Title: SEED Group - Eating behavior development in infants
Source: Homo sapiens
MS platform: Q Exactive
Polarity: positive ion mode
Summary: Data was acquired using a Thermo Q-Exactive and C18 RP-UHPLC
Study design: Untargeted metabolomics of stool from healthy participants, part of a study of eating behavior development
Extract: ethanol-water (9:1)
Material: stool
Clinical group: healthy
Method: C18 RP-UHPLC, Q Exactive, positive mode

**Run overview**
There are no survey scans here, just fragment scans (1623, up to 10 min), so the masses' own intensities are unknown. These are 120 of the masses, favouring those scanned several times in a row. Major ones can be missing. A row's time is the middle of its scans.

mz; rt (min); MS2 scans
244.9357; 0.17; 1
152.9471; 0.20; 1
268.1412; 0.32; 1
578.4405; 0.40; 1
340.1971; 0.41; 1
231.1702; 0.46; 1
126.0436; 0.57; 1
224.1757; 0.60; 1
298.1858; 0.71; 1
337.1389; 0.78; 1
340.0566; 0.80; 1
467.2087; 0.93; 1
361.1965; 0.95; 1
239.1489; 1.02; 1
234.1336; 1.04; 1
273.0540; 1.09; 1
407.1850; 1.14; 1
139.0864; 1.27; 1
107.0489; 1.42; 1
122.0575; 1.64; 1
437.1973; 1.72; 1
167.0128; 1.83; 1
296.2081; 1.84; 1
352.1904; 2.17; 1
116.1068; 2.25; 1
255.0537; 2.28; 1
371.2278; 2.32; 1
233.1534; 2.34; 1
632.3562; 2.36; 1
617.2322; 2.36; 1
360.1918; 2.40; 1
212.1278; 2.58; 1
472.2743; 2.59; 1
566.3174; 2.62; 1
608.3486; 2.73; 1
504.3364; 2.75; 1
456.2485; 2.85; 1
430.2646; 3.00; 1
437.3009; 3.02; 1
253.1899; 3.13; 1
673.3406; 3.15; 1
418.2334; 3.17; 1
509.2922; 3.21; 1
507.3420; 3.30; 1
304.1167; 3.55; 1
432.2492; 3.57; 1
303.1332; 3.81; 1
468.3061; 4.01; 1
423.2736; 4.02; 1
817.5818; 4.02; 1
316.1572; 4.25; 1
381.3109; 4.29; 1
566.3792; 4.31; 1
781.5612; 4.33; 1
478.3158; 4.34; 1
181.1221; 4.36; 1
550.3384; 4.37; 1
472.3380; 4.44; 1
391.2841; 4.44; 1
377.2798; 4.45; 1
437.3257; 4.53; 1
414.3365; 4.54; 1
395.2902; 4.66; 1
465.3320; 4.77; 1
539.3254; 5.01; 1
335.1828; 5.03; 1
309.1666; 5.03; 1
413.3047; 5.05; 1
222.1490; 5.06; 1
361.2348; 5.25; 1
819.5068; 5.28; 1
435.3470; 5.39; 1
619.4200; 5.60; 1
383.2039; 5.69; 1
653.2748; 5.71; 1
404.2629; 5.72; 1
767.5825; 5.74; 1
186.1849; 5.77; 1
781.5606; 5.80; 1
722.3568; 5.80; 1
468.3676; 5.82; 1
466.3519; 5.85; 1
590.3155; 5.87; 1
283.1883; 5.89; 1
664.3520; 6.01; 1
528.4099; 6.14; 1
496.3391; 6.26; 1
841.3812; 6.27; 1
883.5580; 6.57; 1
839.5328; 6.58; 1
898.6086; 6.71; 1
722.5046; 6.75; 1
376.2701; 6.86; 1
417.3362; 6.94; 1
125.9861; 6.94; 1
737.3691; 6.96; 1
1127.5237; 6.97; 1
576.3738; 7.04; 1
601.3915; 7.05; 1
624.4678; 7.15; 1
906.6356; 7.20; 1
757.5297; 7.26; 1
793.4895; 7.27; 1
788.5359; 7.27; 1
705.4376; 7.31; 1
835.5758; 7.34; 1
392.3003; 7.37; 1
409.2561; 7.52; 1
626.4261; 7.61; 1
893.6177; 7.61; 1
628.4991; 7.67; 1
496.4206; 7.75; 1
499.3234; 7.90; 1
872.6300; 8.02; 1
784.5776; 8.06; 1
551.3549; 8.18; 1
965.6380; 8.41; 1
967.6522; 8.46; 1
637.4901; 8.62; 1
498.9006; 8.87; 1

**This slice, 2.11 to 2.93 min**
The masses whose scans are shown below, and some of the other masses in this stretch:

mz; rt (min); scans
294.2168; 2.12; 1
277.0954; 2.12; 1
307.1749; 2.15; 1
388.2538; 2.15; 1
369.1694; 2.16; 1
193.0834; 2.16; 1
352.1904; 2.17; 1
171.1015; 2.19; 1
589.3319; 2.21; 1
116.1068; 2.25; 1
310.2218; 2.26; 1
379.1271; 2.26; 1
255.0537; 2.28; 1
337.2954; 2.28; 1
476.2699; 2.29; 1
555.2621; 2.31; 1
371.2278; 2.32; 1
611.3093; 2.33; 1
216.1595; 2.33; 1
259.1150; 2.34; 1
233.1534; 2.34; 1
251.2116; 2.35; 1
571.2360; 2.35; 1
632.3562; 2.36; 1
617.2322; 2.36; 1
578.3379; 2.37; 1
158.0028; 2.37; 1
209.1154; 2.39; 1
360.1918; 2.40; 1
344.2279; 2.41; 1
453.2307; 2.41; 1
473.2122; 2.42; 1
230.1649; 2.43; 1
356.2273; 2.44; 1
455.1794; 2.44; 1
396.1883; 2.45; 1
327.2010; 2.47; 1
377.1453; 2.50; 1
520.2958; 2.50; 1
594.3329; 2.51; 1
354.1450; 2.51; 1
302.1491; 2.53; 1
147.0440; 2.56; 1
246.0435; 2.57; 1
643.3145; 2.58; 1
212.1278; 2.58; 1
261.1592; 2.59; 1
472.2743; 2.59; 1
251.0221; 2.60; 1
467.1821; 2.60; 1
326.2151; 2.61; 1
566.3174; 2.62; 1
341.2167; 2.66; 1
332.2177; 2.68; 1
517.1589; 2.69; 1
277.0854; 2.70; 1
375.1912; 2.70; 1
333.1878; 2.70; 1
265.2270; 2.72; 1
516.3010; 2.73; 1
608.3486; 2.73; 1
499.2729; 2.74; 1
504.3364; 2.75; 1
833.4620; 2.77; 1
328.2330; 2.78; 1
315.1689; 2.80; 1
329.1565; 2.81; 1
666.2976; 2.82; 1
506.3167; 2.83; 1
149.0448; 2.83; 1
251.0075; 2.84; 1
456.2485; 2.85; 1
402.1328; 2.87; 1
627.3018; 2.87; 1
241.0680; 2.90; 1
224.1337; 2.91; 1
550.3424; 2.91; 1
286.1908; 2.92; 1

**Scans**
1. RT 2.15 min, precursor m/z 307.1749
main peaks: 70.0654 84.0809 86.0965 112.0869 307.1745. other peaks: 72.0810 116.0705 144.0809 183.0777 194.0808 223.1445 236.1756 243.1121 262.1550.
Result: By mass alone: 112.0869 C5H10N3+, 86.0965 C5H12N+, 84.0809 C5H10N+, 72.0810 C4H10N+, 70.0654 C4H8N+. Formula: undetermined. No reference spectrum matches.

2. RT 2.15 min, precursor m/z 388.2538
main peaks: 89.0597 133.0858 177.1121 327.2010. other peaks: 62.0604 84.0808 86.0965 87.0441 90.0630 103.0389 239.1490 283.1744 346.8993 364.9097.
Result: [M+NH4]+ of C16H34O9, probably Octaethylene glycol, OCCOCCOCCOCCOCCOCCOCCOCCO. Class: Organooxygen compounds.
Peaks:
- 327.2010 C14H31O8+ from *OCCOCCOCCOCCOCCOCCOCCO
- 177.1121 C8H17O4+ from *CCOCCOCCOCCO
- 133.0858 C6H13O3+ from *CCOCCOCCO
- 89.0597 C4H9O2+ from *CCOCCO
- 87.0441 C4H7O2+
Possible structures for C16H34O9 [M+NH4]+ (probability):
- Octaethylene glycol, OCCOCCOCCOCCOCCOCCOCCOCCO 0.87
- something else 0.13

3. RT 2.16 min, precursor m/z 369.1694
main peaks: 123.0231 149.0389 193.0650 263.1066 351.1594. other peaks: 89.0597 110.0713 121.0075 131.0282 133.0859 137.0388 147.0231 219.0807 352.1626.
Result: Precursor loses H2O to 351.1594. By mass alone: 89.0597 C4H9O2+. Formula: undetermined. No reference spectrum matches.

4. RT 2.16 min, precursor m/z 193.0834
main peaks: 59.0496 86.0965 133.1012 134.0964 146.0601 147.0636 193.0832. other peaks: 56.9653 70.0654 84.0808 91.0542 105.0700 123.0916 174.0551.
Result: By mass alone: 86.0965 C5H12N+, 84.0808 C5H10N+, 70.0654 C4H8N+, 59.0496 C3H7O+. Formula: undetermined. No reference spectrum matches.

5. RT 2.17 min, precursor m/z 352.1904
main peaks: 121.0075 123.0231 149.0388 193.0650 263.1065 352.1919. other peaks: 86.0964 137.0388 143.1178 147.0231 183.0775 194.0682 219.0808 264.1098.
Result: Ranked ion formulas (unconfirmed): C22H26NO3+, score 0.87. If right, neutral C22H25NO3, [M+H]+. If C22H26NO3+: peaks explained: 263.1065 C18H15O2+, 219.0808 C16H11O+, 193.0650 C14H9O+, 86.0964 C5H12N+. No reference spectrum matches.

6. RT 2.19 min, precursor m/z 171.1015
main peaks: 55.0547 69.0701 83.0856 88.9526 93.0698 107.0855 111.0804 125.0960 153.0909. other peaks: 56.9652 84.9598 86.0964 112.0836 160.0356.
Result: Likely formula C9H14O3 ([M+H]+, ion C9H15O3+).
Peaks:
- 153.0909 C9H13O2+ (loss of H2O)
- 125.0960 C8H13O+ (loss of CH2O2)
- 111.0804 C7H11O+ (loss of C2H4O2)
- 107.0855 C8H11+ (loss of CH2O2 + H2O)
- 93.0698 C7H9+ (loss of C2H6O3)
- 83.0856 C6H11+ (loss of C3H4O3)
- 69.0701 C5H9+
- 55.0547 C4H7+

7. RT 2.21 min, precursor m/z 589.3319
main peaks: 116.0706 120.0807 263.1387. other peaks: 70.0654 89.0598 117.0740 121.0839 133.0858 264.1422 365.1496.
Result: By mass alone: 120.0807 C8H10N+, 116.0706 C5H10NO2+, 70.0654 C4H8N+. Formula: undetermined. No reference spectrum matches.

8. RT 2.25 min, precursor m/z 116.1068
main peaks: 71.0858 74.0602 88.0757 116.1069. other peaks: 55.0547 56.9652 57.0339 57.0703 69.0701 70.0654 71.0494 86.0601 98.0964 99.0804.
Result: The ion is C6H14NO+. Class: Fatty Acyls.
Peaks:
- 116.1069 precursor
- 99.0804 C6H11O+ (loss of NH3)
- 98.0964 C6H12N+ (loss of H2O)
- 88.0757 C4H10NO+ (loss of C2H4)
- 86.0601 C4H8NO+ (loss of C2H6)
- 74.0602 C3H8NO+ (loss of C3H6)
- 71.0858 C5H11+ (loss of CH3NO)
- 71.0494 C4H7O+ (loss of C2H7N)
- 70.0654 C4H8N+ (loss of C2H6O)
- 69.0701 C5H9+ (loss of CH5NO)
- 57.0703 C4H9+ (loss of C2H5NO)
- 57.0339 C3H5O+ (loss of C3H9N)

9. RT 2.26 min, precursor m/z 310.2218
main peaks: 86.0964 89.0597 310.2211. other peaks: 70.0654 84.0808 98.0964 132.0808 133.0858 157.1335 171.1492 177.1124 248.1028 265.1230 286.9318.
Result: Best ion formula, uncertain: C14H32NO6+. This scan alone may not settle the call.
Peaks:
- 310.2211 precursor
- 177.1124 C8H17O4+
- 133.0858 C6H13O3+
- 132.0808 C9H10N+
- 98.0964 C6H12N+
- 89.0597 C4H9O2+
- 86.0964 C5H12N+
- 84.0808 C5H10N+
- 70.0654 C4H8N+

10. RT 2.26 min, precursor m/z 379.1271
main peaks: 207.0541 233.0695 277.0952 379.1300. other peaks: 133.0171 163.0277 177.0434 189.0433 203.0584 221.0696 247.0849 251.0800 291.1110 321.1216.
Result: Likely metal adduct ion.

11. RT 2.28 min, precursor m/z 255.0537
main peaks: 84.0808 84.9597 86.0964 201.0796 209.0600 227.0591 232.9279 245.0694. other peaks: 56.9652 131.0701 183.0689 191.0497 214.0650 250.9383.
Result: Likely metal adduct ion.

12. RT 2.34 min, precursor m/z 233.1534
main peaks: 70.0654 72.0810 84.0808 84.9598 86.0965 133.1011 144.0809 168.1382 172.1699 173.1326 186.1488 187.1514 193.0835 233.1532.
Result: Precursor loses C2H4O2 to 173.1326. By mass alone: 173.1326 C13H17+, 172.1699 C10H22NO+, 133.1011 C10H13+, 86.0965 C5H12N+, 84.0808 C5H10N+, 72.0810 C4H10N+, 70.0654 C4H8N+. Formula: undetermined. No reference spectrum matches.

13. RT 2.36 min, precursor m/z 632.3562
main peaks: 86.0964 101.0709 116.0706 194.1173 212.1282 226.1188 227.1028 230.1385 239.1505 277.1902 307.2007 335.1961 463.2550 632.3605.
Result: By mass alone: 116.0706 C5H10NO2+, 101.0709 C4H9N2O+, 86.0964 C5H12N+. Formula: undetermined. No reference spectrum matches.

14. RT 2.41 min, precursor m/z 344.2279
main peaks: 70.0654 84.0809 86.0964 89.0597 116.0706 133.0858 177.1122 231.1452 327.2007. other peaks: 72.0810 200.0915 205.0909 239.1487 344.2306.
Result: The ion is C14H34NO8+.
Peaks:
- 344.2306 precursor
- 327.2007 C14H31O8+ (loss of NH3)
- 239.1487 C10H23O6+
- 177.1122 C8H17O4+
- 133.0858 C6H13O3+
- 89.0597 C4H9O2+

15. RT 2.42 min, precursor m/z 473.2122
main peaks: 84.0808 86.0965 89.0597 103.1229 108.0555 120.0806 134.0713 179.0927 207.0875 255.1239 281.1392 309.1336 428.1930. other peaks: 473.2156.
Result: By mass alone: 134.0713 C7H8N3+, 120.0806 C8H10N+, 108.0555 C5H6N3+, 103.1229 C5H15N2+, 89.0597 C4H9O2+, 86.0965 C5H12N+, 84.0808 C5H10N+. Ranked ion formulas (unconfirmed): C22H29N6O6+, score 0.17. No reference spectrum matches.

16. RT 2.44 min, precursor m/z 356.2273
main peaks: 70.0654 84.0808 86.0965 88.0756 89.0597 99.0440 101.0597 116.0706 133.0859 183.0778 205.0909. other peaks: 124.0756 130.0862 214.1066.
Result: Best ion formula, uncertain: C15H34NO8+. This scan alone may not settle the call.
Peaks:
- 133.0859 C6H13O3+
- 101.0597 C5H9O2+
- 99.0440 C5H7O2+
- 89.0597 C4H9O2+

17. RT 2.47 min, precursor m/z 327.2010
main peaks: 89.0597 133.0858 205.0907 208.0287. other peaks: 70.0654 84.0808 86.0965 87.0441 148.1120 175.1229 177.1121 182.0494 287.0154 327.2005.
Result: [M+H]+ of C14H30O8: heptaethylene glycol, OCCOCCOCCOCCOCCOCCOCCO.
Peaks:
- 327.2005 precursor
- 177.1121 C8H17O4+ from *CCOCCOCCOCCO
- 133.0858 C6H13O3+ from *CCOCCOCCO
- 89.0597 C4H9O2+ from *CCOCCO
Possible structures for C14H30O8 [M+H]+ (probability):
- heptaethylene glycol, OCCOCCOCCOCCOCCOCCOCCO 0.95
- something else 0.05

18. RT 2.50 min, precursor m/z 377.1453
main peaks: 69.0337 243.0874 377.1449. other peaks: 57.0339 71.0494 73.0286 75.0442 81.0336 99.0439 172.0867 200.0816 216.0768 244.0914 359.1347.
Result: C17H20N4O6, seen as [M+H]+. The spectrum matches Riboflavin, OC(C(O)CO)C(O)Cn1c2nc(=O)[nH]c(=O)c-2nc2cc(C)c(C)cc21 (MSI level 2).
Peaks:
- 377.1449 precursor
- 359.1347 C17H19N4O5+ (loss of H2O)
- 243.0874 C12H11N4O2+ from *n1c2nc(=O)[nH]c(=O)c-2nc2cc(C)c(C)cc21
- 216.0768 C11H10N3O2+
- 200.0816 C11H10N3O+
- 172.0867 C10H10N3+
- 99.0439 C5H7O2+
- 81.0336 C5H5O+
- 75.0442 C3H7O2+
- 73.0286 C3H5O2+
- 71.0494 C4H7O+
- 69.0337 C4H5O+
- 57.0339 C3H5O+

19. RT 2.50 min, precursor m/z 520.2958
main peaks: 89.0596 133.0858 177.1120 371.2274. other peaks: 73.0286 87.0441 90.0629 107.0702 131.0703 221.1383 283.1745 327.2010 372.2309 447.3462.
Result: Likely formula C21H42O13 ([M+NH4]+, ion C21H46NO13+).
Peaks:
- 371.2274 C16H35O9+
- 177.1120 C8H17O4+
- 133.0858 C6H13O3+
- 89.0596 C4H9O2+
Possible structures for C21H42O13 [M+NH4]+ (probability):
- OCCOCCOCCOCCOCCOCCOCCOCCOC1OCC(O)C(O)C1O (in silico) 0.10
- OCCOCCOCCOCCOCCOCCOCCOCCOC1OC(CO)C(O)C1O (in silico) 0.05
- something else 0.85

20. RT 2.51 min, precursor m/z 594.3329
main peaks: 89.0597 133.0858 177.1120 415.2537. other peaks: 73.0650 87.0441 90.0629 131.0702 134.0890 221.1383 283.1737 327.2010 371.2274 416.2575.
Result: Likely formula C24H48O15 ([M+NH4]+, ion C24H52NO15+). Class: Organooxygen compounds.
Peaks:
- 415.2537 C18H39O10+
- 177.1120 C8H17O4+
- 133.0858 C6H13O3+
- 89.0597 C4H9O2+
- 87.0441 C4H7O2+
Possible structures for C24H48O15 [M+NH4]+ (probability):
- OCCOCCOCCOCCOCCOCCOCCOCCOCCOC1OC(CO)C(O)C(O)C1O (in silico) 0.21
- something else 0.79

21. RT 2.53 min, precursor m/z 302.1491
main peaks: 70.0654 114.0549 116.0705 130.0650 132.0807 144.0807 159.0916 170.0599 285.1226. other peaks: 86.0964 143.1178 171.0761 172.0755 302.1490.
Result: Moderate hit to trp-pro, NC(Cc1c[nH]c2ccccc12)C(=O)N1CCCC1C(=O)O; C16H19N3O3 as [M+H]+. The formula is firmer than the structure.
Peaks:
- 302.1490 precursor
- 285.1226 C16H17N2O3+ (loss of NH3)
- 170.0599 C11H8NO+
- 159.0916 C10H11N2+
- 144.0807 C10H10N+
- 132.0807 C9H10N+

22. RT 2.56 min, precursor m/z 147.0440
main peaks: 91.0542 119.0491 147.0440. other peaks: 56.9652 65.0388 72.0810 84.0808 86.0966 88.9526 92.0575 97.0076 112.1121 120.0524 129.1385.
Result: The ion is C9H7O2+.
Peaks:
- 147.0440 precursor
- 119.0491 C8H7O+ (loss of CO)
- 91.0542 C7H7+ (loss of C2O2)

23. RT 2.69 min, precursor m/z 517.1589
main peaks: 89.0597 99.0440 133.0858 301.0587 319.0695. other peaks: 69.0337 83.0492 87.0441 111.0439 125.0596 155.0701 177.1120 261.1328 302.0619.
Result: By mass alone: 155.0701 C8H11O3+, 133.0858 C6H13O3+, 111.0439 C6H7O2+, 99.0440 C5H7O2+, 89.0597 C4H9O2+, 87.0441 C4H7O2+. Ranked ion formulas (unconfirmed): C20H29N4O10S+, score 0.18. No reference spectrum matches.

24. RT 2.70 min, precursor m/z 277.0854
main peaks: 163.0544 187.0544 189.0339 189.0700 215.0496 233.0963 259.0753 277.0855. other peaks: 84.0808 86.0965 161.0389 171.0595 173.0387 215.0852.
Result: Formula only (level 4): ion C18H13O3+; adduct uncertain.
Peaks:
- 277.0855 precursor
- 259.0753 C18H11O2+ (loss of H2O)
- 233.0963 C17H13O+ (loss of CO2)
- 215.0852 C17H11+ (loss of CH2O3)
- 189.0700 C15H9+ (loss of C3H4O3)
- 163.0544 C13H7+

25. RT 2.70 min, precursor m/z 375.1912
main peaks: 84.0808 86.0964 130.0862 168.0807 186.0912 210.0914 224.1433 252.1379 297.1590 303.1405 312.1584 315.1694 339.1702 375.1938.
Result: The ion is C20H27N2O5+.
Peaks:
- 375.1938 precursor
- 339.1702 C20H23N2O3+ (loss of 2 H2O)
- 315.1694 C18H23N2O3+ (loss of C2H4O2)
- 312.1584 C19H22NO3+ (loss of CH5NO2)
- 297.1590 C18H21N2O2+ (loss of C2H6O3)
- 252.1379 C17H18NO+
- 224.1433 C16H18N+
- 210.0914 C14H12NO+
- 186.0912 C12H12NO+
- 168.0807 C12H10N+
- 130.0862 C6H12NO2+
- 86.0964 C5H12N+
- 84.0808 C5H10N+

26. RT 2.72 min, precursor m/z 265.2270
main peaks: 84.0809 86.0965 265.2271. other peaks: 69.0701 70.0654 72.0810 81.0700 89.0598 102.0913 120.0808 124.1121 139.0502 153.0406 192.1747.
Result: Ranked ion formulas (unconfirmed): C16H29N2O+, score 0.52. If right, neutral C16H28N2O, [M+H]+. If C16H29N2O+: assigned product ions: 192.1747 C13H22N+, 124.1121 C8H14N+, 120.0808 C8H10N+, 102.0913 C5H12NO+, 86.0965 C5H12N+, 84.0809 C5H10N+, 81.0700 C6H9+, 72.0810 C4H10N+, 70.0654 C4H8N+, 69.0701 C5H9+. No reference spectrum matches.

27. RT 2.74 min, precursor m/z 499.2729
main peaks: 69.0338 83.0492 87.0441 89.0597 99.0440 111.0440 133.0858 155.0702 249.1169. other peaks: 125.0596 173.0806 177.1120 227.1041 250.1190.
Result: Likely formula C22H42O12 ([M+H]+, ion C22H43O12+).
Peaks:
- 177.1120 C8H17O4+
- 173.0806 C8H13O4+
- 155.0702 C8H11O3+
- 133.0858 C6H13O3+
- 125.0596 C7H9O2+
- 111.0440 C6H7O2+
- 99.0440 C5H7O2+
- 89.0597 C4H9O2+
- 87.0441 C4H7O2+
- 83.0492 C5H7O+
- 69.0338 C4H5O+
Possible structures for C22H42O12 [M+H]+ (probability):
- OCCOCCOCCOCCOC1COC2C(OCCOCCOCCOCCO)COC12 0.43
- O=C(CCCCC(=O)OCCOCCOCCOCCO)OCCOCCOCCOCCO 0.11
- something else 0.46

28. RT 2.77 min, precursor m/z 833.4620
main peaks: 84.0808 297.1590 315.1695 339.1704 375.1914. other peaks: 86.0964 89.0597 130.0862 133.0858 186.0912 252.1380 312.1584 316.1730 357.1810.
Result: By mass alone: 133.0858 C6H13O3+, 130.0862 C6H12NO2+, 89.0597 C4H9O2+, 84.0808 C5H10N+. Formula: undetermined. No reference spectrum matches.

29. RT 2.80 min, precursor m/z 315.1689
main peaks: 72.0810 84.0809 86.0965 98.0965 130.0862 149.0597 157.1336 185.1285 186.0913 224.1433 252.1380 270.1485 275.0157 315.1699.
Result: Precursor loses CH3NO to 270.1485. Ranked ion formulas (unconfirmed): C18H23N2O3+, score 0.69. If right, neutral C18H22N2O3, [M+H]+. If C18H23N2O3+: peaks explained: 270.1485 C17H20NO2+, 252.1380 C17H18NO+, 224.1433 C16H18N+, 186.0913 C12H12NO+, 185.1285 C9H17N2O2+, 157.1336 C8H17N2O+, 149.0597 C9H9O2+, 130.0862 C6H12NO2+, 98.0965 C6H12N+, 86.0965 C5H12N+, 84.0809 C5H10N+, 72.0810 C4H10N+. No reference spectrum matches.

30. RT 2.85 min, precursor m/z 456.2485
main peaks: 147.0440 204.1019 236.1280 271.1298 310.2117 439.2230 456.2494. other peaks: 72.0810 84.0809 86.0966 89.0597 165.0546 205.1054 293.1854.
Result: The ion is C25H34N3O5+.
Peaks:
- 456.2494 precursor
- 439.2230 C25H31N2O5+ (loss of NH3)
- 310.2117 C16H28N3O3+
- 293.1854 C16H25N2O3+
- 271.1298 C12H19N2O5+
- 236.1280 C13H18NO3+
- 204.1019 C12H14NO2+
- 165.0546 C9H9O3+
- 147.0440 C9H7O2+
- 86.0966 C5H12N+
- 84.0809 C5H10N+
- 72.0810 C4H10N+

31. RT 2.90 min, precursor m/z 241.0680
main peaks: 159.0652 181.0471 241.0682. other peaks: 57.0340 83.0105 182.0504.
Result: [M+Na]+ of C9H14O6: triacetin, CC(=O)OCC(COC(C)=O)OC(C)=O.
Peaks:
- 241.0682 precursor
- 181.0471 C7H10NaO4+ (loss of C2H4O2)
- 159.0652 C7H11O4+ (loss of C2H3NaO2)
Possible structures for C9H14O6 [M+Na]+ (probability):
- triacetin, CC(=O)OCC(COC(C)=O)OC(C)=O 0.91
- something else 0.09

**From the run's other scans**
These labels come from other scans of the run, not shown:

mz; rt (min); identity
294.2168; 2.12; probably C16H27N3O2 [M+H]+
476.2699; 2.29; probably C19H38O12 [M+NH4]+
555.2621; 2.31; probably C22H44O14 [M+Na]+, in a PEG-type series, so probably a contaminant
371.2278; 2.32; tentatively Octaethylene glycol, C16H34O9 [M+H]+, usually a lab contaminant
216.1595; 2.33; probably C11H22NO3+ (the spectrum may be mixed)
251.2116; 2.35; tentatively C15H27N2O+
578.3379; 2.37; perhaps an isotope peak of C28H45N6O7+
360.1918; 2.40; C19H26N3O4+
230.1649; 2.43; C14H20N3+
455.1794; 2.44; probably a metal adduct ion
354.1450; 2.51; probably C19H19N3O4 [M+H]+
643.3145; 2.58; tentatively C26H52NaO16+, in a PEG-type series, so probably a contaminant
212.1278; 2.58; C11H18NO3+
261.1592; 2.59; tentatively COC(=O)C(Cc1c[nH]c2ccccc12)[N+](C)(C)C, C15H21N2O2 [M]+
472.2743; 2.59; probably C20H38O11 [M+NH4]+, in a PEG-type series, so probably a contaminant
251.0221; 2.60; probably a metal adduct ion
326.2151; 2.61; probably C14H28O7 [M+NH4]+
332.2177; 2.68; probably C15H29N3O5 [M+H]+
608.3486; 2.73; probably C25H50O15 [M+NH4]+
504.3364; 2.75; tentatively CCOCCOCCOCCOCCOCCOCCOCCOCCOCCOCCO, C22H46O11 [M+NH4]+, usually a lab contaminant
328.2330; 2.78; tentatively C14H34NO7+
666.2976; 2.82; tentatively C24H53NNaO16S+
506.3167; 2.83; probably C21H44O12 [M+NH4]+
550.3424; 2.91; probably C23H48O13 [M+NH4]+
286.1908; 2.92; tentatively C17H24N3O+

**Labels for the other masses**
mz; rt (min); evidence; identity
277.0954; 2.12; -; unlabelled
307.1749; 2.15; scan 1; unlabelled
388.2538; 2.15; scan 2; likely Octaethylene glycol, C16H34O9 [M+NH4]+, usually a lab contaminant
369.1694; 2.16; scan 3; unlabelled
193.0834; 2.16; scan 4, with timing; probably [M+Na]+ of the molecule that gives 171.1015 (C9H14O3)
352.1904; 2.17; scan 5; unlabelled
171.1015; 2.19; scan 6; probably C9H14O3 [M+H]+
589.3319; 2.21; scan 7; unlabelled
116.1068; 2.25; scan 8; C6H14NO+
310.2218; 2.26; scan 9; tentatively C14H32NO6+
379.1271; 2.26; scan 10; probably a metal adduct ion
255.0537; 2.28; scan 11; probably a metal adduct ion
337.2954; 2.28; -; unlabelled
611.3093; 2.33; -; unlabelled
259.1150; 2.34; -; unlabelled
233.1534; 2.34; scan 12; unlabelled
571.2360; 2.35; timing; probably [M+K]+ of the molecule that gives 555.2621 (C22H44O14), in a PEG-type series, so probably a contaminant
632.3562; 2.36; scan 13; unlabelled
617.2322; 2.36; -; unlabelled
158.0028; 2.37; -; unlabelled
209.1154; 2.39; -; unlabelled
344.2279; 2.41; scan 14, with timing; probably [M+NH4]+ of the molecule that gives 327.2010 (heptaethylene glycol), usually a lab contaminant
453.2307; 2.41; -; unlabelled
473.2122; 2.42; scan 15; unlabelled
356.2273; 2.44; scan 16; tentatively C15H34NO8+
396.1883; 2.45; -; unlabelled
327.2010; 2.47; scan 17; heptaethylene glycol, C14H30O8 [M+H]+, usually a lab contaminant
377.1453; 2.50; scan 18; putatively Riboflavin, C17H20N4O6 [M+H]+
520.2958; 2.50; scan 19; probably C21H42O13 [M+NH4]+
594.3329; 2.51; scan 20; probably C24H48O15 [M+NH4]+
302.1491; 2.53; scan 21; tentatively trp-pro or an isomer, C16H19N3O3 [M+H]+
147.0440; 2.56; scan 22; C9H7O2+
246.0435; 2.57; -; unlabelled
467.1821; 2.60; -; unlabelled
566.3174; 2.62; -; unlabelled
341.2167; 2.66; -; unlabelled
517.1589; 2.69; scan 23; unlabelled
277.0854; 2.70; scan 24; C18H13O3+
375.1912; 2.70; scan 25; C20H27N2O5+
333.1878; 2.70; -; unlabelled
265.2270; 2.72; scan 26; unlabelled
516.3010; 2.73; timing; probably [M+NH4]+ of the molecule that gives 499.2729 (C22H42O12)
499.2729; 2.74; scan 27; probably C22H42O12 [M+H]+
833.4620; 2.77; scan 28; unlabelled
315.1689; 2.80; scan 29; unlabelled
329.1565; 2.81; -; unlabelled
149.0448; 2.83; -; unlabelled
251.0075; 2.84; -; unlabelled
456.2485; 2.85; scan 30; C25H34N3O5+
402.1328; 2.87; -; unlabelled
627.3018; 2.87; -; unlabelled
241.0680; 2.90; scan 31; triacetin, C9H14O6 [M+Na]+
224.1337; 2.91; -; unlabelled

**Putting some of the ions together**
- At 2.19 min, 2 masses probably come from one molecule, C9H14O3: 171.1015 [M+H]+ and 193.0834 [M+Na]+.
- At 2.31 min, 2 masses probably come from one molecule, C22H44O14, in a PEG-type series, so probably a contaminant: 555.2621 [M+Na]+ and 571.2360 [M+K]+.
- At 2.47 min, 2 masses probably come from one molecule, heptaethylene glycol (C14H30O8), usually a lab contaminant: 327.2010 [M+H]+ and 344.2279 [M+NH4]+.
- At 2.74 min, 2 masses probably come from one molecule, C22H42O12: 499.2729 [M+H]+ and 516.3010 [M+NH4]+.